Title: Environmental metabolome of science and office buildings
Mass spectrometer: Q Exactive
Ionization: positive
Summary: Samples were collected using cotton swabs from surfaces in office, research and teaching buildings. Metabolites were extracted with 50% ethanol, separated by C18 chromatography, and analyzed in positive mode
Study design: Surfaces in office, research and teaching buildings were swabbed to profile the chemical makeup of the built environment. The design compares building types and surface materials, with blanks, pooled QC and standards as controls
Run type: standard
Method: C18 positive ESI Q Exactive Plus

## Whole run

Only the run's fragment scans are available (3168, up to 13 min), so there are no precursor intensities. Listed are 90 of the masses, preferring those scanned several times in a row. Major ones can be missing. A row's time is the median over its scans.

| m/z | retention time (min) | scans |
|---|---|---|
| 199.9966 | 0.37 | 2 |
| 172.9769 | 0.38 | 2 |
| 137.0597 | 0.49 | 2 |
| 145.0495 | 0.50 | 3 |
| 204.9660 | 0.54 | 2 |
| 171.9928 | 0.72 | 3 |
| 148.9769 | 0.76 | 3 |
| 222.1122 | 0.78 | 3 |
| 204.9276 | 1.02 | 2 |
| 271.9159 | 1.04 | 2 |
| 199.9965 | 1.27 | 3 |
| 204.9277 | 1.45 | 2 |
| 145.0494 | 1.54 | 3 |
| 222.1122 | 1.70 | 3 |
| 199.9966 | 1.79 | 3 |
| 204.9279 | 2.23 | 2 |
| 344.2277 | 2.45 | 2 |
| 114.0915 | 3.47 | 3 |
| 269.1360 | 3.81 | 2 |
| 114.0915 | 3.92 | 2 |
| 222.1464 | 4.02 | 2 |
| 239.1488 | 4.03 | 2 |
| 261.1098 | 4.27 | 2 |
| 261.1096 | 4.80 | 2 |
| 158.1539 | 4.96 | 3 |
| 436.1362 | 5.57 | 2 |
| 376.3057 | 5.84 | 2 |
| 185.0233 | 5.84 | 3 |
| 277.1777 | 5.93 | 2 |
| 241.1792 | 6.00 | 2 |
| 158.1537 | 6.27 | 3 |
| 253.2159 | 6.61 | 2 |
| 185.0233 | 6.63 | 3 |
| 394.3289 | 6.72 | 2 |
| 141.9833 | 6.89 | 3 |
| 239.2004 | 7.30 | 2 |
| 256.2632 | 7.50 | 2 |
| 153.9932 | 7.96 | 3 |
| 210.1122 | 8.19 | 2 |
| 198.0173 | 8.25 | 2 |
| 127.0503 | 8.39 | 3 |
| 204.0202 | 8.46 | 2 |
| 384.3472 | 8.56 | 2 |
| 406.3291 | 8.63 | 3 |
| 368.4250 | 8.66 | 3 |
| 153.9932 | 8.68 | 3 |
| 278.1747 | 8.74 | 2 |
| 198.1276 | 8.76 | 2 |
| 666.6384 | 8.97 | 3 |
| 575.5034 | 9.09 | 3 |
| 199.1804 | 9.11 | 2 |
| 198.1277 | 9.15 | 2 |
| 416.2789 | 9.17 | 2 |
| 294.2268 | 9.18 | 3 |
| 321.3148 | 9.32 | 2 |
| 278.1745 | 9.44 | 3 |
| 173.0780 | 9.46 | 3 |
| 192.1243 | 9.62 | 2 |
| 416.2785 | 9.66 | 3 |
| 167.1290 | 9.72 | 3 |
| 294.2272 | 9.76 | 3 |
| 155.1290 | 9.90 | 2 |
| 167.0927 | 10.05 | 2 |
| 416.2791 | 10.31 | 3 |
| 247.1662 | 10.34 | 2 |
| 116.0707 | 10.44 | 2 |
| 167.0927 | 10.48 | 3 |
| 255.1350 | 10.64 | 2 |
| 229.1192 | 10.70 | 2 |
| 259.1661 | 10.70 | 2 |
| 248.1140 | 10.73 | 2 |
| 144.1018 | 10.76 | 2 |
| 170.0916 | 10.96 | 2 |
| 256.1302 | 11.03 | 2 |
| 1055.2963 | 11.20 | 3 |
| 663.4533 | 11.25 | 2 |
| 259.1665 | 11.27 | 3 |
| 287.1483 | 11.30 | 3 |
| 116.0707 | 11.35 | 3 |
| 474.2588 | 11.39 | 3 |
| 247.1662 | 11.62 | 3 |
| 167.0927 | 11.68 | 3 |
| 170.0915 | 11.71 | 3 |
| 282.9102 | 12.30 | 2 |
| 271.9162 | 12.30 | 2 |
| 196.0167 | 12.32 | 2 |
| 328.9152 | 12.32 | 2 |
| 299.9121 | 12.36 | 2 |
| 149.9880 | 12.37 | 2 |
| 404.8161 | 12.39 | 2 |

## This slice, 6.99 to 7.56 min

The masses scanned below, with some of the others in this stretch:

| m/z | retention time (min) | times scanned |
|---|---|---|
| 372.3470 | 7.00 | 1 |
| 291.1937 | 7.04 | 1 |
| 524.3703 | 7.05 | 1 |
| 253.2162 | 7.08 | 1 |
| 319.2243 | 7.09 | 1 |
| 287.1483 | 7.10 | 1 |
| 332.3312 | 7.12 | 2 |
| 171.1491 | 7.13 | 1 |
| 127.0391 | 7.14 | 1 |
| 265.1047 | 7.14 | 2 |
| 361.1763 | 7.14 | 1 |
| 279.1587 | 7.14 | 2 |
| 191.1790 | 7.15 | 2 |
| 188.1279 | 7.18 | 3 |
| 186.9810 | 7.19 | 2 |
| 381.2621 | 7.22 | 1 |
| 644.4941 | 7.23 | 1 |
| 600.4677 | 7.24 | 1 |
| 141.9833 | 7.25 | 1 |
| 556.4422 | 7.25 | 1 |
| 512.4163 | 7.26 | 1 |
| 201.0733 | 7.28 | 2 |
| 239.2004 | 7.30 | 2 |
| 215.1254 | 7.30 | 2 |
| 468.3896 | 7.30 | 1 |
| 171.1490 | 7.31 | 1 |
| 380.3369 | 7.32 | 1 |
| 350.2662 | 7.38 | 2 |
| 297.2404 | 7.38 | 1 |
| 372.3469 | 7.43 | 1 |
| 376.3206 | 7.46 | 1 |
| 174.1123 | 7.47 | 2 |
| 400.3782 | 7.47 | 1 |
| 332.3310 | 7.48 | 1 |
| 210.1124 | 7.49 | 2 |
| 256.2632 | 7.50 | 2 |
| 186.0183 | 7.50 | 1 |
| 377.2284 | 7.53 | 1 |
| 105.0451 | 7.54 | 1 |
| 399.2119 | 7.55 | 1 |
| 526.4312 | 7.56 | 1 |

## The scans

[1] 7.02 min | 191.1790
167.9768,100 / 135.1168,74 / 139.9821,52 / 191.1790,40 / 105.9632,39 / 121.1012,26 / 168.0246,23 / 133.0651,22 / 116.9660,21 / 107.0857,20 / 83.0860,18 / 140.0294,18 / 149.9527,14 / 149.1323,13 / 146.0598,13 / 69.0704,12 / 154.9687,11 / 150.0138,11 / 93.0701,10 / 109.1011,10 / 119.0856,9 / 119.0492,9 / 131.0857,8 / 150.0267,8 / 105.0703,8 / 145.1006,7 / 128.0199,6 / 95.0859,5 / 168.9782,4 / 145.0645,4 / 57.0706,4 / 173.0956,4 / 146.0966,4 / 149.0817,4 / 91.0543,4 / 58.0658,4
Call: Neutral losses: C3H6 to 149.1323, C4H8 to 135.1168. Ion formula probably C14H23+.

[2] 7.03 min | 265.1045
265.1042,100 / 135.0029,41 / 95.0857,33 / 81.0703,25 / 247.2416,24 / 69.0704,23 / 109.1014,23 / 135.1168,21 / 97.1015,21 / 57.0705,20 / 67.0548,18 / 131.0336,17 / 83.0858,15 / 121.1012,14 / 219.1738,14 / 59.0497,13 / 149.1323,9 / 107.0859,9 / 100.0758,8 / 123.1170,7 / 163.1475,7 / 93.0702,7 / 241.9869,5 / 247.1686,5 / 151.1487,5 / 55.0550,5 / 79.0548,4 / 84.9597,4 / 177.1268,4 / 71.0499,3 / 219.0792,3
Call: Low-mass fragments fit 135.1168 C10H15+, 109.1014 C8H13+, 95.0857 C7H11+, 81.0703 C6H9+, 69.0704 C5H9+.

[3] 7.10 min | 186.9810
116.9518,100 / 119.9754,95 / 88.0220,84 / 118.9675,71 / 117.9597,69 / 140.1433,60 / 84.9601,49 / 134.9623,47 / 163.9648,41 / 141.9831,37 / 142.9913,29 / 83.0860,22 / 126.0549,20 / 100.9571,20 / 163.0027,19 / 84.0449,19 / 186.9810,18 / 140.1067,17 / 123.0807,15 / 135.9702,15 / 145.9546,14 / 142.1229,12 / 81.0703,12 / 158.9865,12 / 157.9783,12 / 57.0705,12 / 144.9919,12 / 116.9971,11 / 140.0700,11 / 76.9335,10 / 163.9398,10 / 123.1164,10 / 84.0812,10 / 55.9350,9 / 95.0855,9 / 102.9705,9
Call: Neutral losses: CO to 158.9865, CO2 to 142.9913.

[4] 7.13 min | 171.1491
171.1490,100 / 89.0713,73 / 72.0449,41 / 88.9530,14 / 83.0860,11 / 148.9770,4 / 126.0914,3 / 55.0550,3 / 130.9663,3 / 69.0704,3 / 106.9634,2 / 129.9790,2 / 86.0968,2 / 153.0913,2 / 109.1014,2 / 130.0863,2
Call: Assigned ions: 89.0713 C3H9N2O+, 72.0449 C3H6NO+. Tentatively 3-Cyclohexyl-1,1-dimethylurea, CN(C)C(=O)NC1CCCCC1 (C9H18N2O, [M+H]+).
Chance of each structure for C9H18N2O [M+H]+: 3-Cyclohexyl-1,1-dimethylurea, CN(C)C(=O)NC1CCCCC1: 54%; none of these: 46%

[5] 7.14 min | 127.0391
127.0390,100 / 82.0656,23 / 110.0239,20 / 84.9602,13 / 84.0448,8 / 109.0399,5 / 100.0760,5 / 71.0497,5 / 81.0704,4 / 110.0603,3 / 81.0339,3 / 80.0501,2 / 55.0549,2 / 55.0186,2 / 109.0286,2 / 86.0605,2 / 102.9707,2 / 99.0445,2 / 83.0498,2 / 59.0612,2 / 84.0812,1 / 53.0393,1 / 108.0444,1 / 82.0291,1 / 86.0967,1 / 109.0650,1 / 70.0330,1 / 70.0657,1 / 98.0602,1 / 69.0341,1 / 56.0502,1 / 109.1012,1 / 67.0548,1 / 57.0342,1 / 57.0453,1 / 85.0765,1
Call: Neutral losses: CH2O2 to 81.0339. The ion is C6H7O3+. This scan alone may not settle the call.

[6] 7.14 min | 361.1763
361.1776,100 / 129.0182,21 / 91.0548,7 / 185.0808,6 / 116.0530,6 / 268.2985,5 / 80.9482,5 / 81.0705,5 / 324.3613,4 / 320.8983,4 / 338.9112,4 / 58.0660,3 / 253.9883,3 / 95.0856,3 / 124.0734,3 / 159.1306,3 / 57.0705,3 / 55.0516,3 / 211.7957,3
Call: Low-mass fragments fit 95.0856 C7H11+, 91.0548 C7H7+, 81.0705 C6H9+, 57.0705 C4H9+. Ranked ion formulas (unconfirmed): C19H25N2O5+ 0.12.

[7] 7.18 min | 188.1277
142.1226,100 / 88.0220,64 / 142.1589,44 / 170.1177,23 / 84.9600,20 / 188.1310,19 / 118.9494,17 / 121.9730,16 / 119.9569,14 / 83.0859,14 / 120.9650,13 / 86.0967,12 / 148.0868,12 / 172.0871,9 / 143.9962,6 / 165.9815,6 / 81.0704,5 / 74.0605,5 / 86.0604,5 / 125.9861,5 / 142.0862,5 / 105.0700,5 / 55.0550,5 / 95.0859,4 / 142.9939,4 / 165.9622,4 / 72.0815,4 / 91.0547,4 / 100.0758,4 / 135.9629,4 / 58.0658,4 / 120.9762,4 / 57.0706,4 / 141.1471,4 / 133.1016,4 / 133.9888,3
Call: Neutral losses: H2O to 170.1177, CH2O2 to 142.1226. C9H18NO3+; most likely C9H17NO3 as [M+H]+. No structure assigned.

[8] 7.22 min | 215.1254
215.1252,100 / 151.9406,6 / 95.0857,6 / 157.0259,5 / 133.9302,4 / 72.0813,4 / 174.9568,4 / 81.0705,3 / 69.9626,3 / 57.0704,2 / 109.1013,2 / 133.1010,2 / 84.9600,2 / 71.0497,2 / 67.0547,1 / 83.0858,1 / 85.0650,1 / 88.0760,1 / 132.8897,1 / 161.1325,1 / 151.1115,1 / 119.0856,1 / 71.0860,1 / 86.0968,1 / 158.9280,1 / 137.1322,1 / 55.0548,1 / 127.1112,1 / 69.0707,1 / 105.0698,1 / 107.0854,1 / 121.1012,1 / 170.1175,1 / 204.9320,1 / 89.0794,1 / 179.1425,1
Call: Low-mass fragments fit 86.0968 C5H12N+, 72.0813 C4H10N+, 71.0860 C5H11+, 57.0704 C4H9+.

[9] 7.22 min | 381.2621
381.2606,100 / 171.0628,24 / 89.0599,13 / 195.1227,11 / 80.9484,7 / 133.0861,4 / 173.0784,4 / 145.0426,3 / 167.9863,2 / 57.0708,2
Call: C20H38NaO5+; most likely C20H38O5 as [M+Na]+. No structure assigned.

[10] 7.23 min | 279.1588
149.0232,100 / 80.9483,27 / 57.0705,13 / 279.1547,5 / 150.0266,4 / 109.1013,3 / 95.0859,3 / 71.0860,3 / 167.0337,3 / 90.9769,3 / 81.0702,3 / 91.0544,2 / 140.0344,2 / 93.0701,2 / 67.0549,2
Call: Tentatively Dibutyl phthalate, CCCCOC(=O)c1ccccc1C(=O)OCCCC or a related isomer (C16H22O4, [M+H]+).

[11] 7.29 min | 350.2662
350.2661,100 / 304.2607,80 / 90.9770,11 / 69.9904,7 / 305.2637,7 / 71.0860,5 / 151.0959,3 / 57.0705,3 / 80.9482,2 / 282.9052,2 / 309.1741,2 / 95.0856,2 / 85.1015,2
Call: Neutral losses: CH2O2 to 304.2607. Ion formula probably C19H37NNaO3+.

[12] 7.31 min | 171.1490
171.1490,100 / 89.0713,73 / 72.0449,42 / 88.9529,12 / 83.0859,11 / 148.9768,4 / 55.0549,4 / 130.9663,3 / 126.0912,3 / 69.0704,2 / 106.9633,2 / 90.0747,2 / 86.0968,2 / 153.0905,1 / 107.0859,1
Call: Tentatively 3-Cyclohexyl-1,1-dimethylurea, CN(C)C(=O)NC1CCCCC1 (C9H18N2O, [M+H]+).
Chance of each structure for C9H18N2O [M+H]+: 3-Cyclohexyl-1,1-dimethylurea, CN(C)C(=O)NC1CCCCC1: 55%; none of these: 45%

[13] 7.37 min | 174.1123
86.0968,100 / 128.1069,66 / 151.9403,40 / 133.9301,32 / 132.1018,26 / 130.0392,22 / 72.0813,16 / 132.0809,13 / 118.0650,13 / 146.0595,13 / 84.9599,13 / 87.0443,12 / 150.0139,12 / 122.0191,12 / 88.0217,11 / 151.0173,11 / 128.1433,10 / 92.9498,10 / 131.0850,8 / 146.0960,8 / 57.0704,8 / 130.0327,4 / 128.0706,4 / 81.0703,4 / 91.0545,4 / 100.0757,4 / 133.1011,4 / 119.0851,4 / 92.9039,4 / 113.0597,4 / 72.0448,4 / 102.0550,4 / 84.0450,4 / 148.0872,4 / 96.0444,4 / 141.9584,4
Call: Peaks explained: 128.1069 C7H14NO+, 86.0968 C5H12N+. C8H16NO3+; most likely C8H15NO3 as [M+H]+. No structure assigned. Likely class: Carboxylic acids and derivatives.
Chance of each structure for C8H15NO3 [M+H]+: N-acetyl-l-leucine, CC(=O)NC(CC(C)C)C(=O)O: 15%; N-Acetyl-allo-isoleucine, CCC(C)C(NC(C)=O)C(=O)O: 5%; none of these: 80%

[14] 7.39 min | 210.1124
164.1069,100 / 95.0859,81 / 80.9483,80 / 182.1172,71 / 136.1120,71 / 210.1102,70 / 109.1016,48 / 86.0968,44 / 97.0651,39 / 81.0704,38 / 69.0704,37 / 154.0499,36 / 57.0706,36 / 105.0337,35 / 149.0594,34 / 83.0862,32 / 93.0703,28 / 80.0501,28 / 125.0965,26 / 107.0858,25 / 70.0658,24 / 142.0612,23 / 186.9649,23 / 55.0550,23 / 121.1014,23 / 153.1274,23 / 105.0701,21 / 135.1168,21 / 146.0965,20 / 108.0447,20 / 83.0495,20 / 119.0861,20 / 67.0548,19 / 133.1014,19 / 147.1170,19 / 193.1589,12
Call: Neutral losses: CO to 182.1172, CH2O2 to 164.1069, C2H2O3 to 136.1120, C5H7NO3 to 81.0704. Low-mass fragments fit 136.1120 C9H14N+, 109.1016 C8H13+, 97.0651 C6H9O+, 95.0859 C7H11+, 86.0968 C5H12N+.

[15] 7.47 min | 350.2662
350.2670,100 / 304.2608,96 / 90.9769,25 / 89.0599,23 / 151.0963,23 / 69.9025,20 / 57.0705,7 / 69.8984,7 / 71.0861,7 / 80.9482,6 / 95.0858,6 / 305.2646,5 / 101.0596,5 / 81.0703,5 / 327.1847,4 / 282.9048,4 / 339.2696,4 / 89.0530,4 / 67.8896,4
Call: Neutral losses: CH2O2 to 304.2608. Ion formula probably C19H37NNaO3+.

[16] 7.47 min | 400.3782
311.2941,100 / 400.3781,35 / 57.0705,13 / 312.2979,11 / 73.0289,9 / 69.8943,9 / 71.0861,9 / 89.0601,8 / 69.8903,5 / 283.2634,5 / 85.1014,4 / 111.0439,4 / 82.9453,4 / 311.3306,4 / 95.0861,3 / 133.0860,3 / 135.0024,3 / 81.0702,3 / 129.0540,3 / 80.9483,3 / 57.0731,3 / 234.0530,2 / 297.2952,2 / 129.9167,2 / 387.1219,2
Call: Fragment formulas: 311.2941 C20H39O2+, 73.0289 C3H5O2+, 57.0705 C4H9+. C24H50NO3+; most likely C24H50NO3 as [M]+. No structure assigned.
Chance of each structure for C24H50NO3 [M]+: 2-hydroxyethyl-dimethyl-(2-octadecanoyloxyethyl)azanium, CCCCCCCCCCCCCCCCCC(=O)OCC[N+](C)(C)CCO: 49%; none of these: 51%

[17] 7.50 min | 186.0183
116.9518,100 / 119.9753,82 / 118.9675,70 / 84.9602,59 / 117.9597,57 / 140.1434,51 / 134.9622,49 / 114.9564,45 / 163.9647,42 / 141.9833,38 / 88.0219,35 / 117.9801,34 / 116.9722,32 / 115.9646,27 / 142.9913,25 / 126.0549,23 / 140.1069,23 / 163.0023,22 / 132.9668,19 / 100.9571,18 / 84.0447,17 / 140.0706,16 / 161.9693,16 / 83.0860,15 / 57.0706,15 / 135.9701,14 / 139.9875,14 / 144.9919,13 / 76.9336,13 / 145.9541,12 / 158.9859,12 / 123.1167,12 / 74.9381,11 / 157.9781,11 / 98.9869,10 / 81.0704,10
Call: Reads as inorganic or metal-containing ion.

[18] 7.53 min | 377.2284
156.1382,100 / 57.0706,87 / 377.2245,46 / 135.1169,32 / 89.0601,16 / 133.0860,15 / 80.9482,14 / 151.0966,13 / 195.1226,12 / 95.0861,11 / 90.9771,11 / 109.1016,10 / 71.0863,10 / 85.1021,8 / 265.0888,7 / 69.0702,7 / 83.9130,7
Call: Low-mass fragments fit 135.1169 C10H15+, 133.0860 C6H13O3+, 95.0861 C7H11+, 89.0601 C4H9O2+, 57.0706 C4H9+. Ranked ion formulas (unconfirmed): C17H33N2O7+ 0.67.

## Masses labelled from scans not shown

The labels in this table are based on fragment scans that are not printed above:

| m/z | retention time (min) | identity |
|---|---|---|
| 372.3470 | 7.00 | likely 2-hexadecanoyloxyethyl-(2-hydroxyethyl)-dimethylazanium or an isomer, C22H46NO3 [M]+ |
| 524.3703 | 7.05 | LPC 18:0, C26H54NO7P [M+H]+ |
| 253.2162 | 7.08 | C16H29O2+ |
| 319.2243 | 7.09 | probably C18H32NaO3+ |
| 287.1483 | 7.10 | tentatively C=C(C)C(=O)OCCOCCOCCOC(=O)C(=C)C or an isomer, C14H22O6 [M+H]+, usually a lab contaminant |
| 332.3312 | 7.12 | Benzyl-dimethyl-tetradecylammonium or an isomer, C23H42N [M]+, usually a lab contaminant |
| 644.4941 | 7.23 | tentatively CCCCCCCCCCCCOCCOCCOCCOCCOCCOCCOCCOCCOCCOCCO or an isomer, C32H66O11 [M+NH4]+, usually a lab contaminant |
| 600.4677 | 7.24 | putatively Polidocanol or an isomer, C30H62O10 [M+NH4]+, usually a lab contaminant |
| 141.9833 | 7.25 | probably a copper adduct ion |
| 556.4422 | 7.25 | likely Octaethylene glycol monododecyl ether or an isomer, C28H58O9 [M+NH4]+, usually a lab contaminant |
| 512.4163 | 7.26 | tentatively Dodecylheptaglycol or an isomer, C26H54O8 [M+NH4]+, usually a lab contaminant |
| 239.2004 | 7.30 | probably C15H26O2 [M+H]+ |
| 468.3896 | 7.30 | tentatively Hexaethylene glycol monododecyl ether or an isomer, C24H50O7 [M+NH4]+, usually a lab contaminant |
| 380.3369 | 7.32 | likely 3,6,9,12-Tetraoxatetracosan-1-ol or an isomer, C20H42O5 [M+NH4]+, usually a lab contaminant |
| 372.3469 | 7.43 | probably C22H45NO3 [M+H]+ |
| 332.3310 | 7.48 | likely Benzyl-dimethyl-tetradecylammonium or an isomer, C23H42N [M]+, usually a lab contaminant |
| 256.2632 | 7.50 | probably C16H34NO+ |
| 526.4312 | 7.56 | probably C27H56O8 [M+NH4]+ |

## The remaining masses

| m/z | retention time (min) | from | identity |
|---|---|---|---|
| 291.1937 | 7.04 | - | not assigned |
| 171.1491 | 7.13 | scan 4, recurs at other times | tentatively 3-Cyclohexyl-1,1-dimethylurea, C9H18N2O [M+H]+ (perhaps background, or a peak's tail) |
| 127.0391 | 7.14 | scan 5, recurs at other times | probably C6H7O3+ (perhaps background, or a peak's tail) |
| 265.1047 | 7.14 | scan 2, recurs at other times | not assigned (perhaps background, or a peak's tail) |
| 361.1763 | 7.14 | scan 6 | not assigned |
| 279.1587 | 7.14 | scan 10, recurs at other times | tentatively Dibutyl phthalate or an isomer, C16H22O4 [M+H]+, usually a lab contaminant (perhaps background, or a peak's tail) |
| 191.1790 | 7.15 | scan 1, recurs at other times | tentatively C14H23+ (perhaps background, or a peak's tail) |
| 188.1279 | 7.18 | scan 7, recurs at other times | probably C9H17NO3 [M+H]+ (perhaps background, or a peak's tail) |
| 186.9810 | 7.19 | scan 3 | not assigned |
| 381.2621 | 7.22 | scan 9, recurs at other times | probably C20H38O5 [M+Na]+ (perhaps background, or a peak's tail) |
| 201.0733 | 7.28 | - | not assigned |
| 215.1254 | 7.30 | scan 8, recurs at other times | not assigned (perhaps background, or a peak's tail) |
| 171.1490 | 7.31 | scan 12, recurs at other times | tentatively 3-Cyclohexyl-1,1-dimethylurea, C9H18N2O [M+H]+ (perhaps background, or a peak's tail) |
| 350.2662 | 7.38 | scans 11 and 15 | tentatively C19H37NNaO3+ |
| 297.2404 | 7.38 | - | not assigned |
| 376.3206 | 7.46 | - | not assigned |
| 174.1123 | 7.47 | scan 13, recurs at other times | probably C8H15NO3 [M+H]+ (perhaps background, or a peak's tail) |
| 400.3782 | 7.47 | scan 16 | probably C24H50NO3 [M]+ |
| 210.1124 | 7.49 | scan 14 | not assigned |
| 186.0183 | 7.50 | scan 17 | probably an inorganic or metal-containing ion |
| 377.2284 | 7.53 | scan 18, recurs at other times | not assigned (perhaps background, or a peak's tail) |
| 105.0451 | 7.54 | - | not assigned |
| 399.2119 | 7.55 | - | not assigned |